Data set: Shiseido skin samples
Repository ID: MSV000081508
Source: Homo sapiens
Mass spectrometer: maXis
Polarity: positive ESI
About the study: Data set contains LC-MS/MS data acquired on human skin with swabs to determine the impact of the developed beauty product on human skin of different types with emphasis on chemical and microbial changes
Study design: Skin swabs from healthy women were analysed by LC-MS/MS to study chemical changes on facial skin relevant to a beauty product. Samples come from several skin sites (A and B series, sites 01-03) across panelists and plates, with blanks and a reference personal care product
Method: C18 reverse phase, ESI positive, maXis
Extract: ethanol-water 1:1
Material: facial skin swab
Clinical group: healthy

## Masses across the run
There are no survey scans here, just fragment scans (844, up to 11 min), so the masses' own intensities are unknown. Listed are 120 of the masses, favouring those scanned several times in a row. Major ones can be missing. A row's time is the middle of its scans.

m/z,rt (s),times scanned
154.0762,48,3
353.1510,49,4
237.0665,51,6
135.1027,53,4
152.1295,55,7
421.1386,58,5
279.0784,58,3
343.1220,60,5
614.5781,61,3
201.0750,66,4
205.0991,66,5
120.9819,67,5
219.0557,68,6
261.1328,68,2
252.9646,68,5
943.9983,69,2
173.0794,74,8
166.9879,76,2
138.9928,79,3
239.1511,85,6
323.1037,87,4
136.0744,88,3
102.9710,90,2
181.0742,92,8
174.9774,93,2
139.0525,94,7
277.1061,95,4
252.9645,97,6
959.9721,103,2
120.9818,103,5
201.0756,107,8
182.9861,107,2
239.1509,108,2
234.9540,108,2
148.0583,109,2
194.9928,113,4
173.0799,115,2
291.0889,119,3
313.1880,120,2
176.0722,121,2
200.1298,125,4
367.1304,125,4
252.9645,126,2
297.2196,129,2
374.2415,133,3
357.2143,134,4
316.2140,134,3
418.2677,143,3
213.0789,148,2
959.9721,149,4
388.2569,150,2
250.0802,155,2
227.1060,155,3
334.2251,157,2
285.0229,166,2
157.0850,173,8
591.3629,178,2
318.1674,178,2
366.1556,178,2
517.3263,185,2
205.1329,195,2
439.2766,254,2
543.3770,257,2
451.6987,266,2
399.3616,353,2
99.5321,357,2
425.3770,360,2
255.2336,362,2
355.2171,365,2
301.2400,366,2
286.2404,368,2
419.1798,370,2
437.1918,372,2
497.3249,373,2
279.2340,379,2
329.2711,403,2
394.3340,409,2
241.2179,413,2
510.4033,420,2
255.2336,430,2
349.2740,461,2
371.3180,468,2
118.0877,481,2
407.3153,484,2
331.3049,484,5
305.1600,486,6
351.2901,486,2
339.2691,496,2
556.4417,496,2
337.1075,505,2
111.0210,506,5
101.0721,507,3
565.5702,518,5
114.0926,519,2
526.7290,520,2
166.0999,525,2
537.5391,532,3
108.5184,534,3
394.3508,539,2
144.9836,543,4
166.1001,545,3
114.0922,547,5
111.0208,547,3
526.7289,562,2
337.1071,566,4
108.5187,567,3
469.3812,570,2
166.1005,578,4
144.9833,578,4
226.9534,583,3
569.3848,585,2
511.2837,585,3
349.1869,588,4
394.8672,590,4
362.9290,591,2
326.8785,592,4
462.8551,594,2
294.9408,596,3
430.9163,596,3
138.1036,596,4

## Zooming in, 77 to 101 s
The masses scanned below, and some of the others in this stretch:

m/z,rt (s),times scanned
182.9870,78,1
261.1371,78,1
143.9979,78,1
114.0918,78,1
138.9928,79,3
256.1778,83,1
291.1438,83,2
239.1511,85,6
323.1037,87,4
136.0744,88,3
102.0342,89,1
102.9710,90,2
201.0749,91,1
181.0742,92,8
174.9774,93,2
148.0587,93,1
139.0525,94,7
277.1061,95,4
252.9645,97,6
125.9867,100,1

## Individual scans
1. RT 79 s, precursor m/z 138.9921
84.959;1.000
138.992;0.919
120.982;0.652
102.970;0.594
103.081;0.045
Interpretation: Likely calcium adduct ion: CaCH7O5+. (p = 0.79)

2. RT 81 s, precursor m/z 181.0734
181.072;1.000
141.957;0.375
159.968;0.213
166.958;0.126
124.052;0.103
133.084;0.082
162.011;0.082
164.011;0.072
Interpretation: The ion is C7H9N4O2+. This scan alone may not settle the call.

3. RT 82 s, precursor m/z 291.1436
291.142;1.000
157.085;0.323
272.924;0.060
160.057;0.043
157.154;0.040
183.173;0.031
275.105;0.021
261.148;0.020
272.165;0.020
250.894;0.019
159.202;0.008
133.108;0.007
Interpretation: Ion C11H24NaO7+, likely [M+Na]+ of C11H24O7; structure open. This ion alone may not settle the call. (p = 0.77)

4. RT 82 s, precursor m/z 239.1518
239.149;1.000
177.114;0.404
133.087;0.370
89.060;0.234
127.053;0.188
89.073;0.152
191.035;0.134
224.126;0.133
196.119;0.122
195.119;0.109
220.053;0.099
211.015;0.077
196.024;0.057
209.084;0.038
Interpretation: [M+H]+ of C10H22O6, probably pentaethylene glycol, OCCOCCOCCOCCOCCO. (p = 0.86). Class: Organooxygen compounds. This scan alone may not settle the call.
Peaks: m/z 239.149 C10H23O6+ (precursor) | m/z 177.114 C8H17O4+ (piece *CCOCCOCCOCCO) | m/z 133.087 C6H13O3+ (piece *CCOCCOCCO) | m/z 89.060 C4H9O2+ (piece *CCOCCO)
Possible structures for C10H22O6 [M+H]+ (probability): 0.86 pentaethylene glycol, OCCOCCOCCOCCOCCO | 0.14 something else

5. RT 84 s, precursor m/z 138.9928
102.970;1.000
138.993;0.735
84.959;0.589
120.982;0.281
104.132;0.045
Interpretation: Likely calcium adduct ion: CaCH7O5+. (p = 0.79)

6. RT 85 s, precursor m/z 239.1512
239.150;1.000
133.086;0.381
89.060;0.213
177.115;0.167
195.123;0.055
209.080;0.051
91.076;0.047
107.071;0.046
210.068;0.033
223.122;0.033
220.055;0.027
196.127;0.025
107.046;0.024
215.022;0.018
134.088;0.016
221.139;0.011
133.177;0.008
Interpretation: [M+H]+ of C10H22O6, probably pentaethylene glycol, OCCOCCOCCOCCOCCO. (p = 0.90). Class: Organooxygen compounds.
Peaks: m/z 239.150 C10H23O6+ (precursor) | m/z 195.123 C8H19O5+ (C2H4O lost) | m/z 133.086 C6H13O3+ (piece *CCOCCOCCO) | m/z 107.071 C4H11O3+ (piece *OCCOCCO) | m/z 91.076 C4H11O2+ (piece *CCOCCO) | m/z 89.060 C4H9O2+ (piece *CCOCCO)
Possible structures for C10H22O6 [M+H]+ (probability): 0.90 pentaethylene glycol, OCCOCCOCCOCCOCCO | 0.10 something else

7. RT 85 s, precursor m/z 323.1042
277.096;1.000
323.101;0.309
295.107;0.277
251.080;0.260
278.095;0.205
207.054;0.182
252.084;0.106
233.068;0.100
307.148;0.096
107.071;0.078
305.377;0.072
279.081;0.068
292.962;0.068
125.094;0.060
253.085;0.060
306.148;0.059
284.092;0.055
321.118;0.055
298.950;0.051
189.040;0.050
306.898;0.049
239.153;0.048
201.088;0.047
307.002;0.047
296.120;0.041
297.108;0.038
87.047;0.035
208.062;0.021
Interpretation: Tentative composition C18H15N2O4+. This scan alone may not settle the call. (p = 0.73).
Peaks: m/z 323.101 C18H15N2O4+ (precursor) | m/z 295.107 C17H15N2O3+ (CO lost) | m/z 284.092 C16H14NO4+ (C2HN lost) | m/z 277.096 C17H13N2O2+ (CH2O2 lost) | m/z 251.080 C15H11N2O2+ (C3H4O2 lost) | m/z 207.054 C13H7N2O+
Possible structures for C18H14N2O4 [M+H]+ (probability): 0.12 CC(C(=O)O)N1C(=O)c2ccccc2N2C(=O)c3ccccc3C21 (in silico) | 0.88 something else

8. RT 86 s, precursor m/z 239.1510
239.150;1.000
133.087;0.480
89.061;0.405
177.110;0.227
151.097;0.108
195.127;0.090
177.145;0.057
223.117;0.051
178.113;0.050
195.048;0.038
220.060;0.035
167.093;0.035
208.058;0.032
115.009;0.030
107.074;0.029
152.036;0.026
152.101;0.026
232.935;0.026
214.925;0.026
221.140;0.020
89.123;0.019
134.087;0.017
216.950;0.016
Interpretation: [M+H]+ of C10H22O6, probably pentaethylene glycol, OCCOCCOCCOCCOCCO. (p = 0.83). Class: Organooxygen compounds. This scan alone may not settle the call.
Peaks: m/z 239.150 C10H23O6+ (precursor) | m/z 223.117 C9H19O6+ (CH4 lost) | m/z 221.140 C10H21O5+ (H2O lost) | m/z 167.093 C6H15O5+ (C4H8O lost) | m/z 151.097 C6H15O4+ (piece *OCCOCCOCCO) | m/z 133.087 C6H13O3+ (piece *CCOCCOCCO) | m/z 89.061 C4H9O2+ (piece *CCOCCO)
Possible structures for C10H22O6 [M+H]+ (probability): 0.83 pentaethylene glycol, OCCOCCOCCOCCOCCO | 0.17 something else

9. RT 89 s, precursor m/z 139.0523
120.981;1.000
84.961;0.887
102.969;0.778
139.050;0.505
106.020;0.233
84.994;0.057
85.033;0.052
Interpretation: Likely inorganic or metal-containing ion. (p = 0.80)

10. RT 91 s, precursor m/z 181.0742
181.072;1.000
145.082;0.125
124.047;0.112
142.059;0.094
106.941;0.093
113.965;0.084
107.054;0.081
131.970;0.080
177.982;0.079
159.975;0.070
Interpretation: Tentative composition C7H9N4O2+. This scan alone may not settle the call.

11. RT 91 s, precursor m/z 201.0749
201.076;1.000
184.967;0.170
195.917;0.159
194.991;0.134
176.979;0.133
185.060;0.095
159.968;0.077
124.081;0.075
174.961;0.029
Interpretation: Likely inorganic or metal-containing ion. This scan alone may not settle the call. (p = 0.76)

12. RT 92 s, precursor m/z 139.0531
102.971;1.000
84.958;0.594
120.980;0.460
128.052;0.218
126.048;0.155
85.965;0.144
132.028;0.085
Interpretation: Likely inorganic or metal-containing ion. (p = 0.80)

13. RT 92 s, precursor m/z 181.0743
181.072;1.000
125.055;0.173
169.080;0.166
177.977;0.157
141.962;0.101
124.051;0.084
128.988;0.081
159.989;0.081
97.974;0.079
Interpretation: The ion is C7H9N4O2+. This scan alone may not settle the call.

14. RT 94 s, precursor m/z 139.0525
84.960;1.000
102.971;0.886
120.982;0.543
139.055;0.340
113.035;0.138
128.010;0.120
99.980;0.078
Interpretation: Likely inorganic or metal-containing ion. (p = 0.80)

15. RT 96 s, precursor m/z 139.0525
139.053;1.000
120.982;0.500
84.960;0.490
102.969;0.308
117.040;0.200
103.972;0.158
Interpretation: Likely inorganic or metal-containing ion. (p = 0.80)

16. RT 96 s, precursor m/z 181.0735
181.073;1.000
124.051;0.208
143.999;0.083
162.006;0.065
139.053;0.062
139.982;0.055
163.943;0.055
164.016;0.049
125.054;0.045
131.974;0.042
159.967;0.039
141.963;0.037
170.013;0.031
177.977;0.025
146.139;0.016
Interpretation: The ion is C7H9N4O2+. This scan alone may not settle the call.

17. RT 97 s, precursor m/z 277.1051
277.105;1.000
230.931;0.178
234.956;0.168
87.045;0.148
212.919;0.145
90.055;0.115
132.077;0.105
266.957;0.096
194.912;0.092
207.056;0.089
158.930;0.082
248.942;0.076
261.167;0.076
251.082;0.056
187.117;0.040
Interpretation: By mass alone: 90.055 C3H8NO2+, 87.045 C4H7O2+.

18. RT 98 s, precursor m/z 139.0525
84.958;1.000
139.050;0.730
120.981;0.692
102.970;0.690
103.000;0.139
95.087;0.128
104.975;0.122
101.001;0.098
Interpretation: Likely inorganic or metal-containing ion. (p = 0.80)

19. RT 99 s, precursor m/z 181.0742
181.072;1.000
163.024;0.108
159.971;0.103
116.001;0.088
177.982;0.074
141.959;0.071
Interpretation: The ion is C7H9N4O2+. This scan alone may not settle the call.

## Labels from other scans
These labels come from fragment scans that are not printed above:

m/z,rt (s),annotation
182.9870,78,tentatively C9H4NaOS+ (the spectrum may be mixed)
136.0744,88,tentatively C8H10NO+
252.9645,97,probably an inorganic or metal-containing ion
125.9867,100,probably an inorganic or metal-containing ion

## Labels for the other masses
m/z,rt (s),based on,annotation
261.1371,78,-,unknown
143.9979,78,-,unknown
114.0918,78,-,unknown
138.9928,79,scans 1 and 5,probably a calcium adduct ion
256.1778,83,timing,"probably [M+NH4]+ of the molecule that gives 239.1511 (likely pentaethylene glycol), usually a lab contaminant"
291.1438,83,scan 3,probably C11H24O7 [M+Na]+
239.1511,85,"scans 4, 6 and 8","likely pentaethylene glycol, C10H22O6 [M+H]+, usually a lab contaminant"
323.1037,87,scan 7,tentatively C18H15N2O4+
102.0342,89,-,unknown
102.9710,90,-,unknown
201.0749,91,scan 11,probably an inorganic or metal-containing ion
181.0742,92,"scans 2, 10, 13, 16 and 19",probably C7H9N4O2+
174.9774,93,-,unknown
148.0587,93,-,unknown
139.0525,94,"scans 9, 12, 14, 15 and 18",probably an inorganic or metal-containing ion
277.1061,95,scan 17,unknown

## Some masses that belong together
- At 85 s, 2 masses probably come from one molecule, likely pentaethylene glycol (C10H22O6), usually a lab contaminant: 239.1511 [M+H]+ and 256.1778 [M+NH4]+.